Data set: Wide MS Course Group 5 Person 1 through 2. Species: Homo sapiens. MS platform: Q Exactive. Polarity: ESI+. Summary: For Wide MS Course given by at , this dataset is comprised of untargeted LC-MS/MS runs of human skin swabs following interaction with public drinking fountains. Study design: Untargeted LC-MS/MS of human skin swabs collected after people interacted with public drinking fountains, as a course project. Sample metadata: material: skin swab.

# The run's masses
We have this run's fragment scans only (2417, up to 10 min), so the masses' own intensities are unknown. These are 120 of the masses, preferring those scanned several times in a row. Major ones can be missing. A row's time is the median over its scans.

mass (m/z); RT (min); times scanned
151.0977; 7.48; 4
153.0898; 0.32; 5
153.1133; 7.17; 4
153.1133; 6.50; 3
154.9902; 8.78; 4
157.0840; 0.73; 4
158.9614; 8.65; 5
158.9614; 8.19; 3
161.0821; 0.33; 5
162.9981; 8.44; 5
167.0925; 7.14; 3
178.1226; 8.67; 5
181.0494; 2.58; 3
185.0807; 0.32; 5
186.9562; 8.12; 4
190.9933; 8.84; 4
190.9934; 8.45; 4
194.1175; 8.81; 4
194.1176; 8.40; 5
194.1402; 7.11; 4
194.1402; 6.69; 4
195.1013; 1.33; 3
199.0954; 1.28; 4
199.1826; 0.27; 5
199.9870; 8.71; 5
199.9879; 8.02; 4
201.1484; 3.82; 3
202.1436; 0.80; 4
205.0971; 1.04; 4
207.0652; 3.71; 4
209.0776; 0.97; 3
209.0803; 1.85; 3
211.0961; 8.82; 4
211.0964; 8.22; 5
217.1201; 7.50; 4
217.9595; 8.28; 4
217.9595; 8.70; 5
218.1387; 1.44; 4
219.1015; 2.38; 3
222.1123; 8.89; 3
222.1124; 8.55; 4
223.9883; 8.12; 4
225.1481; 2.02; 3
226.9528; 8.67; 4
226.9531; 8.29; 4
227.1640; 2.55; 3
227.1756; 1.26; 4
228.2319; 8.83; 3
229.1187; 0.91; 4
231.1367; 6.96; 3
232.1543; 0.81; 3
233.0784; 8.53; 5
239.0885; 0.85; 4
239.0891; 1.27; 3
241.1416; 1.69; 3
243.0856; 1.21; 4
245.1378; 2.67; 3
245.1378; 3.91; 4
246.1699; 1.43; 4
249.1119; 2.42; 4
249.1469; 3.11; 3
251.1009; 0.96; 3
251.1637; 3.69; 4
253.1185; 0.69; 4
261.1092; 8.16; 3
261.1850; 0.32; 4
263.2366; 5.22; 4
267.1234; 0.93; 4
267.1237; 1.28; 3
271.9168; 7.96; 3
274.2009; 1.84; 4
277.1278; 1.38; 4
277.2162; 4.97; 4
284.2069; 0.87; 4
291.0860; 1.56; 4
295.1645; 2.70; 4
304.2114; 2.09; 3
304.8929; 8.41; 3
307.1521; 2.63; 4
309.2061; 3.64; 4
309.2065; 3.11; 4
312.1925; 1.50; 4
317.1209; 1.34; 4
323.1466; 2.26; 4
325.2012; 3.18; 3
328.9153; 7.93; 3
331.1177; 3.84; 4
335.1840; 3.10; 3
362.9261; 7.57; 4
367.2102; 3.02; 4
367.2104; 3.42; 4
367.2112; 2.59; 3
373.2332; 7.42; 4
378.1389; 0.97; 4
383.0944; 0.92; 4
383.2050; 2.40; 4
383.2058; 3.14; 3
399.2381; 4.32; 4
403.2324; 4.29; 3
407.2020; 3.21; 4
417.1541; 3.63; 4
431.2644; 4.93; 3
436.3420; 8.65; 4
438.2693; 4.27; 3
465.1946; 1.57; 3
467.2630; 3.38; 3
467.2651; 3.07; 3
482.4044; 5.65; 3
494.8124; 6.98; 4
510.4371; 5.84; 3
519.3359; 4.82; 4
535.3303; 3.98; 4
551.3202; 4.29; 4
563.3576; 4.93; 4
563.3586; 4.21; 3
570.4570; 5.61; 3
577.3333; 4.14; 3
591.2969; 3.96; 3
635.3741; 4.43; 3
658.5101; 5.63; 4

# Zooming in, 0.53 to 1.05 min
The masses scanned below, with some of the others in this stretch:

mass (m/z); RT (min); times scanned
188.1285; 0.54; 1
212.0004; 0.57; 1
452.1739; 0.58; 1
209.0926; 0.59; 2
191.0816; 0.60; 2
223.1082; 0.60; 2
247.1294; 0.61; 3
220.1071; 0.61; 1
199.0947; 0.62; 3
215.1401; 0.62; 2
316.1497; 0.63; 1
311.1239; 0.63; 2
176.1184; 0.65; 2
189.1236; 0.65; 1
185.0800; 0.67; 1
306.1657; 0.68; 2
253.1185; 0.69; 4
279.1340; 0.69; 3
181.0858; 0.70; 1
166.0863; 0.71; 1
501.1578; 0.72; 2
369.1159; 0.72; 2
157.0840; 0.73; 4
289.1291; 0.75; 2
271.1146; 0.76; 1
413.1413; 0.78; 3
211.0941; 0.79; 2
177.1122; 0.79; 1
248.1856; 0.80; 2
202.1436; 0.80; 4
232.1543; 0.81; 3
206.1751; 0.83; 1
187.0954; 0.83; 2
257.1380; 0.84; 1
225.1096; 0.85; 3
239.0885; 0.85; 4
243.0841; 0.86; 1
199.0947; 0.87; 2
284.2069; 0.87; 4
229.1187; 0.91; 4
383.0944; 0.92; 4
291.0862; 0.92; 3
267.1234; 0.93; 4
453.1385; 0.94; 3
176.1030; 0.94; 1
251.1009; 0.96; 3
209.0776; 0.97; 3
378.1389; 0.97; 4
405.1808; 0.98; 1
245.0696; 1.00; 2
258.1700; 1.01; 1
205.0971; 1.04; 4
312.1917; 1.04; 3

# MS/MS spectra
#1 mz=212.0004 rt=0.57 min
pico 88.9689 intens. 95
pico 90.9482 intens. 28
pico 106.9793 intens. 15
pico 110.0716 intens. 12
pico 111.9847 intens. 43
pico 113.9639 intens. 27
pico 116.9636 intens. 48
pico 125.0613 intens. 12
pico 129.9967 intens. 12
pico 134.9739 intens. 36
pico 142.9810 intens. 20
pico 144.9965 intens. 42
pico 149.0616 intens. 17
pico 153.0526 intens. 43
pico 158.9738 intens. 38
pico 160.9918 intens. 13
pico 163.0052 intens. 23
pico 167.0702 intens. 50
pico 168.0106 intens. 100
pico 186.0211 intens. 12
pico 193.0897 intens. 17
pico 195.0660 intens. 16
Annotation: Probably not a sample metabolite as such: iron adduct ion, FeC7H10NO3+.

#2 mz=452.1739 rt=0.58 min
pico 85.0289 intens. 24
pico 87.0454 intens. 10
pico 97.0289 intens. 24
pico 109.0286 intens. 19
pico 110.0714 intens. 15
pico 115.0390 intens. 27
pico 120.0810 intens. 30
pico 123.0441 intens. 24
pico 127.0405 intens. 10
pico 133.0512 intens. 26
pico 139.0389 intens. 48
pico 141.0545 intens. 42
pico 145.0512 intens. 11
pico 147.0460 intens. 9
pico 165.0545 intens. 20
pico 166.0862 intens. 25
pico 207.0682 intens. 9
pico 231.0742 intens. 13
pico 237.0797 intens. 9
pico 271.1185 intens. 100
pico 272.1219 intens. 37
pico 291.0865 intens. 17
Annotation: Ion formula probably C18H30NO12+.
Assigned peaks:
  m/z 85.0289 C4H5O2+
  m/z 97.0289 C5H5O2+
  m/z 109.0286 C6H5O2+
  m/z 115.0390 C5H7O3+
  m/z 123.0441 C7H7O2+
  m/z 139.0389 C7H7O3+
  m/z 141.0545 C7H9O3+
  m/z 165.0545 C9H9O3+
  m/z 166.0862 C9H12NO2+
  m/z 231.0742 C9H13NO6+•
  m/z 271.1185 C13H19O6+
  m/z 291.0865 C15H15O6+

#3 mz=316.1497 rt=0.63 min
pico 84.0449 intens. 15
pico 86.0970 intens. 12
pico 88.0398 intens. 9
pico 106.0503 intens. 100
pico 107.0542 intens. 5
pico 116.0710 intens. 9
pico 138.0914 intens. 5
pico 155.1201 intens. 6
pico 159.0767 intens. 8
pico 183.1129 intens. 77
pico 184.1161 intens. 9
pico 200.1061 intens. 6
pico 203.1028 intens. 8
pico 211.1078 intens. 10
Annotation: Composition C13H22N3O6+; not identified further.
Assigned peaks:
  m/z 84.0449 C4H6NO+
  m/z 86.0970 C5H12N+
  m/z 88.0398 C3H6NO2+
  m/z 106.0503 C3H8NO3+
  m/z 116.0710 C5H10NO2+
  m/z 138.0914 C8H12NO+
  m/z 159.0767 C6H11N2O3+
  m/z 183.1129 C9H15N2O2+
  m/z 203.1028 C8H15N2O4+
  m/z 211.1078 C10H15N2O3+

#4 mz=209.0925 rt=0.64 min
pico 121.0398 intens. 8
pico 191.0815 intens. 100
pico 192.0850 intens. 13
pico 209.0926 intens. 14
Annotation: Ion formula probably C10H13N2O3+.
Assigned peaks:
  m/z 121.0398 C6H5N2O+ (loss of C4H8O2)
  m/z 191.0815 C10H11N2O2+ (loss of H2O)
  m/z 209.0926 C10H13N2O3+ (precursor)

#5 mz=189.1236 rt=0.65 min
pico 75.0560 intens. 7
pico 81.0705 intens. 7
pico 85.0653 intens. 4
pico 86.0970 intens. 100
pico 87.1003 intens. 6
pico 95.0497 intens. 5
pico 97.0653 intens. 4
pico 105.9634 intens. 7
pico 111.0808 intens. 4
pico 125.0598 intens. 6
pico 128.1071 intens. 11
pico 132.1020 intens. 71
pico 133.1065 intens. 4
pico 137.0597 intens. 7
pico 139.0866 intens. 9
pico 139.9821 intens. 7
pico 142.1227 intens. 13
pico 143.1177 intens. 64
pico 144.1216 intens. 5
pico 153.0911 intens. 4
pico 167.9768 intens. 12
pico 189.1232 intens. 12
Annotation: Composition C8H17N2O3+; not identified further. Likely class: Carboxylic acids and derivatives.
Assigned peaks:
  m/z 75.0560 C2H7N2O+
  m/z 81.0705 C6H9+
  m/z 85.0653 C5H9O+
  m/z 86.0970 C5H12N+
  m/z 95.0497 C6H7O+
  m/z 97.0653 C6H9O+ (loss of C2H8N2O2)
  m/z 111.0808 C7H11O+ (loss of CH6N2O2)
  m/z 125.0598 C7H9O2+
  m/z 128.1071 C7H14NO+ (loss of CH3NO2)
  m/z 132.1020 C6H14NO2+ (loss of C2H3NO)
  m/z 139.0866 C7H11N2O+
  m/z 143.1177 C7H15N2O+ (loss of CH2O2)
  m/z 189.1232 C8H17N2O3+ (precursor)

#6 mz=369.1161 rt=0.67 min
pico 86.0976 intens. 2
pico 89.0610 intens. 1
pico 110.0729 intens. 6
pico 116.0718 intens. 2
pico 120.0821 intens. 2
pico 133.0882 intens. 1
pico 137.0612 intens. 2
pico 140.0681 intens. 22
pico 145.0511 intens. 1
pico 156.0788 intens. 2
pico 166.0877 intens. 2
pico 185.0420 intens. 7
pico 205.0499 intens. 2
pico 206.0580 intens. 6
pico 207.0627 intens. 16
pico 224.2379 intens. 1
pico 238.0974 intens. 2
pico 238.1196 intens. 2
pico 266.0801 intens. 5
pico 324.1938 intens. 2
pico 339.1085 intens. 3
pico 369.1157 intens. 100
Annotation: Probably not a sample metabolite as such: magnesium adduct ion, MgC14H22N4O4Cl+.

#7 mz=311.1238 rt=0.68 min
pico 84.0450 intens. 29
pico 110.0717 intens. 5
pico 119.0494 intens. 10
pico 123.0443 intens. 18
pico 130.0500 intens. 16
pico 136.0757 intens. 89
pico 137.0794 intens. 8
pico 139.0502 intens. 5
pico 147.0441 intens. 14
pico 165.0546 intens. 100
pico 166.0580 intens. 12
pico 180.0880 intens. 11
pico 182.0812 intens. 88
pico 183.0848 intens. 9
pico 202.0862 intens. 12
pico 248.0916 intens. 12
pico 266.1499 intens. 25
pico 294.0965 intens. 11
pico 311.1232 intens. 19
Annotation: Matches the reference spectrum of Glutamyltyrosine. Formula C14H18N2O6, ion [M+H]+, structure C(c1ccc(O)cc1)C(N=C(O)CCC(N)C(=O)O)C(=O)O.
Assigned peaks:
  m/z 84.0450 C4H6NO+
  m/z 119.0494 C8H7O+
  m/z 123.0443 C7H7O2+
  m/z 130.0500 C5H8NO3+
  m/z 136.0757 C8H10NO+ tyrosine immonium
  m/z 147.0441 C9H7O2+
  m/z 165.0546 C9H9O3+
  m/z 182.0812 C9H12NO3+
  m/z 202.0862 C12H12NO2+
  m/z 248.0916 C13H14NO4+ (loss of CH5NO2)
  m/z 294.0965 C14H16NO6+ (loss of NH3)
  m/z 311.1232 C14H19N2O6+ (precursor)

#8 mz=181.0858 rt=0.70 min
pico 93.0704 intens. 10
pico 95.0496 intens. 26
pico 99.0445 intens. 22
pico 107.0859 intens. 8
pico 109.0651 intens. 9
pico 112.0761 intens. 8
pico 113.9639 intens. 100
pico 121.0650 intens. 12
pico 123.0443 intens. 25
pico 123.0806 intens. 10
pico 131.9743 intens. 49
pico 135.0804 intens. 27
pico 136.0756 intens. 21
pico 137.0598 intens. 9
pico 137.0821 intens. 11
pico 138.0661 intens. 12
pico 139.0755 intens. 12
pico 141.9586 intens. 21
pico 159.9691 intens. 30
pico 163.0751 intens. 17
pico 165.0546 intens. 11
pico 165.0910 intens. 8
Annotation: Ion formula probably C10H13O3+.

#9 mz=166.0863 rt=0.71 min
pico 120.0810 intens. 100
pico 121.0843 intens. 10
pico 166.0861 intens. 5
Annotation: Composition C9H12NO2+; not identified further. Likely class: Carboxylic acids and derivatives.
Assigned peaks:
  m/z 120.0810 C8H10N+ (loss of CH2O2)
  m/z 166.0861 C9H12NO2+ (precursor)

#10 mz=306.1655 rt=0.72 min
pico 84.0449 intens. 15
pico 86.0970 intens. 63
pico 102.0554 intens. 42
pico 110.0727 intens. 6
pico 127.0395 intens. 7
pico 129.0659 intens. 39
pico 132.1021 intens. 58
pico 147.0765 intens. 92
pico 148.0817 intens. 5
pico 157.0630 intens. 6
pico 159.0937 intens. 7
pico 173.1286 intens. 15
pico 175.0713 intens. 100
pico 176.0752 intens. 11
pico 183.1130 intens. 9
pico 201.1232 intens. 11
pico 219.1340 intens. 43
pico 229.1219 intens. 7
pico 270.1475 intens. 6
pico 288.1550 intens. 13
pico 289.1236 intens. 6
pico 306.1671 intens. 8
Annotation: Ion C12H24N3O6+, likely [M+H]+ of C12H23N3O6; structure open. Likely class: Polypeptides.
Assigned peaks:
  m/z 84.0449 C4H6NO+
  m/z 86.0970 C5H12N+
  m/z 102.0554 C4H8NO2+
  m/z 127.0395 C6H7O3+
  m/z 129.0659 C5H9N2O2+
  m/z 132.1021 C6H14NO2+
  m/z 147.0765 C5H11N2O3+
  m/z 173.1286 C8H17N2O2+
  m/z 175.0713 C6H11N2O4+
  m/z 183.1130 C9H15N2O2+
  m/z 201.1232 C9H17N2O3+
  m/z 219.1340 C9H19N2O4+ (loss of C3H5NO2)
  m/z 288.1550 C12H22N3O5+ (loss of H2O)
  m/z 306.1671 C12H24N3O6+ (precursor)
Candidates for C12H23N3O6 [M+H]+, with the chance of each:
  Ser-Ser-Leu, CC(C)CC(NC(=O)C(CO)NC(=O)C(N)CO)C(=O)O (0.49)
  Ser-Ser-Ile, CCC(C)C(NC(=O)C(CO)NC(=O)C(N)CO)C(=O)O (0.10)
  not listed (0.41)

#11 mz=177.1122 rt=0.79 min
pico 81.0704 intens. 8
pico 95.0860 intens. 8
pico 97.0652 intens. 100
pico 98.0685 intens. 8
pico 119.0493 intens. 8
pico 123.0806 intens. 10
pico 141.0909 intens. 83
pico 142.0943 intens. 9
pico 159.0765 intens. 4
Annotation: Ion C8H17O4+, likely [M+H]+ of C8H16O4; structure open.
Assigned peaks:
  m/z 81.0704 C6H9+
  m/z 95.0860 C7H11+
  m/z 97.0652 C6H9O+
  m/z 141.0909 C8H13O2+ (loss of 2 H2O)
Candidates for C8H16O4 [M+H]+, with the chance of each:
  CC(O)C1(O)CCC(O)OC1C (in silico) (0.18)
  2,3-Dihydropyrenophorolic acid, CC(O)CCC(O)CCC(=O)O (0.04)
  not listed (0.78)

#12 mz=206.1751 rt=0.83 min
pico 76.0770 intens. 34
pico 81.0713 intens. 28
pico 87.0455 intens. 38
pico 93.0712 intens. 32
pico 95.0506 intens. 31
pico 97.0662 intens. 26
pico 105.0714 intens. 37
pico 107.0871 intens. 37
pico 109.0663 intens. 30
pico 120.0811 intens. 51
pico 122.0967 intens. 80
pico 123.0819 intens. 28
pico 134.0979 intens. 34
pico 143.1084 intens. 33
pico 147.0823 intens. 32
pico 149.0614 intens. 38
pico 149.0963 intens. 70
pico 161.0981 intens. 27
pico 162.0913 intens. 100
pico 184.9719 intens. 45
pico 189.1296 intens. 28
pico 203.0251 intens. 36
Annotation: Ion formula probably C10H24NO3+. A better scan would help confirm this. Much of the strong signal is not assigned to this ion.

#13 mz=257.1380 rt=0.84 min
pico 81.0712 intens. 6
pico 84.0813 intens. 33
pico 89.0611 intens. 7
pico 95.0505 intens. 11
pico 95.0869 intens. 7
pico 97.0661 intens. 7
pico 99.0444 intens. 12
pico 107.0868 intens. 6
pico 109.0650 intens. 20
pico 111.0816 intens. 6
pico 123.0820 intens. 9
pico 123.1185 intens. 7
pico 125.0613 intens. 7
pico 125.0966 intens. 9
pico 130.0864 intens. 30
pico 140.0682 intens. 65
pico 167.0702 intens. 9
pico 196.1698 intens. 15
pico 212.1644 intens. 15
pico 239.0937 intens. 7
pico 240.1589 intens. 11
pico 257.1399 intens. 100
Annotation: Low-mass fragments fit 109.0650 C7H9O+, 99.0444 C5H7O2+, 84.0813 C5H10N+. Possible markers: 84.0813 (lysine or pipecolate immonium).

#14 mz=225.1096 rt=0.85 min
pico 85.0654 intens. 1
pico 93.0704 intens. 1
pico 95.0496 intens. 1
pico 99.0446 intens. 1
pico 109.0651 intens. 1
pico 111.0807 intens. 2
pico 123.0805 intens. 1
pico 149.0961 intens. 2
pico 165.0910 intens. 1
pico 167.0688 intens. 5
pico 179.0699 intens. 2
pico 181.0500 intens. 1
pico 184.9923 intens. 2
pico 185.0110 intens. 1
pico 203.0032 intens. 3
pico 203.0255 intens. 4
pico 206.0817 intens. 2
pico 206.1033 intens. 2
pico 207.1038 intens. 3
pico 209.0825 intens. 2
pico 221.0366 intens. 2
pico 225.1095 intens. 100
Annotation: Ion formula probably C10H18NaO4+. A better scan would help confirm this.

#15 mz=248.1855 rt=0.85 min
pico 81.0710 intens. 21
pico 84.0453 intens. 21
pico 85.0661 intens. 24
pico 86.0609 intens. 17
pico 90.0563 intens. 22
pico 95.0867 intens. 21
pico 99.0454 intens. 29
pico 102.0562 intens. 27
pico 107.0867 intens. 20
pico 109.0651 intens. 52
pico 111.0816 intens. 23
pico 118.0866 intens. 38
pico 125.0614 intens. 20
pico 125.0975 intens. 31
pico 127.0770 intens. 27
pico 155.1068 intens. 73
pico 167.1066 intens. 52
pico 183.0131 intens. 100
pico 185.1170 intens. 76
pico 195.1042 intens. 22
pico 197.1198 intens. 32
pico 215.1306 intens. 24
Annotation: Ion formula probably C12H26NO4+. A better scan would help confirm this.

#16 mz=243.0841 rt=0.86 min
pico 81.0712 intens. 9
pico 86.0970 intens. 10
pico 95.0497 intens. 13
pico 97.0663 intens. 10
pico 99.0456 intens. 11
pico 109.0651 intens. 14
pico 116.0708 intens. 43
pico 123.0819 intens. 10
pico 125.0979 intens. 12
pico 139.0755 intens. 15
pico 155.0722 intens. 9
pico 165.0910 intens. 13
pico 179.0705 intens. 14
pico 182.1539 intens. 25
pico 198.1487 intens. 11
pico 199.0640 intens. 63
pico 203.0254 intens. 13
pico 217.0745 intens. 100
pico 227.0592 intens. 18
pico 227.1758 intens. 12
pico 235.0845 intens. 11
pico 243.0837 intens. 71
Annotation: No confident match or formula.

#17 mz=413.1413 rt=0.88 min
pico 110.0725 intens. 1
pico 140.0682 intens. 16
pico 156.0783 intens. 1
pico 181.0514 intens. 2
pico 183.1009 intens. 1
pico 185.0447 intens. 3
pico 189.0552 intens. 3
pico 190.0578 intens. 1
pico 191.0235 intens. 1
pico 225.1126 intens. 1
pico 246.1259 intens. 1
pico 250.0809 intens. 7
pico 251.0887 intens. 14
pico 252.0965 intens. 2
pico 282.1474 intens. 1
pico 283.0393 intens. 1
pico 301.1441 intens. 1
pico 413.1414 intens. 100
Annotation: Ion C17H26NaO10+, likely [M+Na]+ of C17H26O10; structure open.
Assigned peaks:
  m/z 183.1009 C10H15O3+
  m/z 185.0447 C8H9O5+
  m/z 189.0552 C11H9O3+
  m/z 225.1126 C12H17O4+
  m/z 250.0809 C11H15NaO5+•
  m/z 251.0887 C11H16NaO5+
  m/z 413.1414 C17H26NaO10+ (precursor)
Candidates for C17H26O10 [M+Na]+, with the chance of each:
  COc1cc(CC(O)CO)cc(OC)c1OC1OC(CO)C(O)C(O)C1O (0.48)
  not listed (0.52)

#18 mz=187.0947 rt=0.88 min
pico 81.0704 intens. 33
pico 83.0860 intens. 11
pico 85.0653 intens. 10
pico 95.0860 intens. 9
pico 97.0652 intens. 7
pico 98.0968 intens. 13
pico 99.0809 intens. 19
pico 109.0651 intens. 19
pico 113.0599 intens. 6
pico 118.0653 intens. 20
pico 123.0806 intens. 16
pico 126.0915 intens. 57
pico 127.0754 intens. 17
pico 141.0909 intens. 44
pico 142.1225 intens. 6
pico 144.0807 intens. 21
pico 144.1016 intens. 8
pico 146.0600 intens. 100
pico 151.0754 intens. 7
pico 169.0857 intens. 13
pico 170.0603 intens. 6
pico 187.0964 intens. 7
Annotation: Neutral losses: H2O to 169.0857. Low-mass fragments fit 118.0653 C8H8N+.

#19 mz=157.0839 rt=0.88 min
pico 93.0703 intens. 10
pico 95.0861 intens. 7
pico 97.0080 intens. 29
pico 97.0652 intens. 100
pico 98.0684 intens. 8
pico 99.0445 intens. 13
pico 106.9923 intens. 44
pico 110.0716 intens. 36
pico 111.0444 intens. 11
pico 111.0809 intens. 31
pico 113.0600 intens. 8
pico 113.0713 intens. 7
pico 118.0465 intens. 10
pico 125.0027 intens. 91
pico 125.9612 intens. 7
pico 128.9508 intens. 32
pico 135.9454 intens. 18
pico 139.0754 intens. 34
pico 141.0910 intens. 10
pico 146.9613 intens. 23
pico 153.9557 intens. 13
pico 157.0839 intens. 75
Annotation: Ion formula probably C6H14NaO3+. The call may need more than this one scan.

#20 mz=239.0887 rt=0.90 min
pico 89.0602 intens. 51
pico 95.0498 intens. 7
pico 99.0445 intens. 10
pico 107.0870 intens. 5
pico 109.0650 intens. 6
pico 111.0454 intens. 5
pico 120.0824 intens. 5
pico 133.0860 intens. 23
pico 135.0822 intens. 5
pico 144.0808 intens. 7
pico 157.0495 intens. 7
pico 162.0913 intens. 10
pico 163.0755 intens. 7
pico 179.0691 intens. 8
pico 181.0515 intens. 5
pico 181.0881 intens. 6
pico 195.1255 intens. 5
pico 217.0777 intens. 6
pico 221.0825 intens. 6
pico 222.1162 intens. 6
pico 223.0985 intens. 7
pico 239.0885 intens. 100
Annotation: Ion C10H16NaO5+, likely [M+Na]+ of C10H16O5; structure open. A better scan would help confirm this.
Assigned peaks:
  m/z 89.0602 C4H9O2+
  m/z 95.0498 C6H7O+
  m/z 99.0445 C5H7O2+
  m/z 109.0650 C7H9O+
  m/z 133.0860 C6H13O3+
  m/z 157.0495 C7H9O4+ (loss of C3H7NaO)
  m/z 163.0755 C10H11O2+
  m/z 179.0691 C8H12NaO3+ (loss of C2H4O2)
  m/z 239.0885 C10H16NaO5+ (precursor)

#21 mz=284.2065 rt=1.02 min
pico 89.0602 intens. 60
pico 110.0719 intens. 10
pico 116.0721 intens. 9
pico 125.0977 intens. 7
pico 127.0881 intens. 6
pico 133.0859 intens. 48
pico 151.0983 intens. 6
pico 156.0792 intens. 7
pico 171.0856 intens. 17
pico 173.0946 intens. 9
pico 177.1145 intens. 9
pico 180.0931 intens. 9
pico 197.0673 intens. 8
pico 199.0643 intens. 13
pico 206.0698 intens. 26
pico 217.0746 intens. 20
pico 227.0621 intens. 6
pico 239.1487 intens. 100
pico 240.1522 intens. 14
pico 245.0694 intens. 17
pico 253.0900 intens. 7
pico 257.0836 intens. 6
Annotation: Ion C12H30NO6+, likely [M+NH4]+ of C12H26O6; structure open. A better scan would help confirm this.
Assigned peaks:
  m/z 89.0602 C4H9O2+
  m/z 133.0859 C6H13O3+
  m/z 239.1487 C10H23O6+ (loss of C2H7N)
Candidates for C12H26O6 [M+NH4]+, with the chance of each:
  3,6,9,12,15-Pentaoxaheptadecan-1-ol, CCOCCOCCOCCOCCOCCO (0.49)
  not listed (0.51)

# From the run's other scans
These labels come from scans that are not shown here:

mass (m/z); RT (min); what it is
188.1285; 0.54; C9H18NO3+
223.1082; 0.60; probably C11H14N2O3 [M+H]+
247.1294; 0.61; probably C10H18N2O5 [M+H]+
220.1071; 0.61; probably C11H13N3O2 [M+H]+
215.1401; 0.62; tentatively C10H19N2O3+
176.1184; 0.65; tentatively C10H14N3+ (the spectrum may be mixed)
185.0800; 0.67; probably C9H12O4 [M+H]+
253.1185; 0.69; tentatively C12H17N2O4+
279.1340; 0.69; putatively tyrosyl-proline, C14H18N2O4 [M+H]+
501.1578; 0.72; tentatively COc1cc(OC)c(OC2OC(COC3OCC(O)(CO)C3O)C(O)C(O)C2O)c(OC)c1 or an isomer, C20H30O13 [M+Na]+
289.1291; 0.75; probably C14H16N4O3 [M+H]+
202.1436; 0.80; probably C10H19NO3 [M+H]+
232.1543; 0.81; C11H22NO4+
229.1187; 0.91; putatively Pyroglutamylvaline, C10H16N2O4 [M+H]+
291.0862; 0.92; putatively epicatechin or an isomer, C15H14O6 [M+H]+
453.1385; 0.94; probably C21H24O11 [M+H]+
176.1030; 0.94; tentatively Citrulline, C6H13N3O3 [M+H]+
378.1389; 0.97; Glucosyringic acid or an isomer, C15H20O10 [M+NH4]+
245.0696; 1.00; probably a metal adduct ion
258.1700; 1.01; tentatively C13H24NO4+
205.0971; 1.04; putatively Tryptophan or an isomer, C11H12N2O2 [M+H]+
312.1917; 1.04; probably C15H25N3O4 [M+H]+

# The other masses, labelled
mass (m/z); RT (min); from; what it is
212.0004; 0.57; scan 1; probably an iron adduct ion
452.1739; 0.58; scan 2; tentatively C18H30NO12+
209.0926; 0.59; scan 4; tentatively C10H13N2O3+
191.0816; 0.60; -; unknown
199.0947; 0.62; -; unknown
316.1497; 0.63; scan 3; C13H22N3O6+
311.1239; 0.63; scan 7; putatively Glutamyltyrosine, C14H18N2O6 [M+H]+
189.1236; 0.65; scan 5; C8H17N2O3+
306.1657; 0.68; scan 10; probably C12H23N3O6 [M+H]+
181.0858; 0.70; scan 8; tentatively C10H13O3+
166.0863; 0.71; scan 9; C9H12NO2+
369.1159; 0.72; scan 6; probably a magnesium adduct ion
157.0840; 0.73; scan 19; tentatively C6H14NaO3+
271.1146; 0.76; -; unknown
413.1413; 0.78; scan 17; probably C17H26O10 [M+Na]+
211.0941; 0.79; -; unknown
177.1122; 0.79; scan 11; probably C8H16O4 [M+H]+
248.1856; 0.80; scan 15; tentatively C12H26NO4+
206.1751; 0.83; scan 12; tentatively C10H24NO3+ (the spectrum may be mixed)
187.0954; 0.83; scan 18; unknown
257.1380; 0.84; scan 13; unknown
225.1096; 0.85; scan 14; tentatively C10H18NaO4+
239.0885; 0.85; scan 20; probably C10H16O5 [M+Na]+
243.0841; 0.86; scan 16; unknown
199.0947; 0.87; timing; probably [M+Na]+ of the molecule that gives 177.1122 (C8H16O4)
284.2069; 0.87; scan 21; probably C12H26O6 [M+NH4]+
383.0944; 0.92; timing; probably [M+Na]+ of the molecule that gives 378.1389 (Glucosyringic acid or an isomer)
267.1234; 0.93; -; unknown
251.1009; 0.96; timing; probably [M+Na]+ of the molecule that gives 229.1187 (putatively Pyroglutamylvaline)
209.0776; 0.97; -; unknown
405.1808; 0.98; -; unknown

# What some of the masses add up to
- At 0.79 min, 2 masses probably come from one molecule, C8H16O4: 177.1122 [M+H]+ and 199.0947 [M+Na]+.
- At 0.91 min, 2 masses probably come from one molecule, putatively Pyroglutamylvaline (C10H16N2O4): 229.1187 [M+H]+ and 251.1009 [M+Na]+.
- At 0.97 min, 2 masses probably come from one molecule, Glucosyringic acid or an isomer (C15H20O10): 378.1389 [M+NH4]+ and 383.0944 [M+Na]+.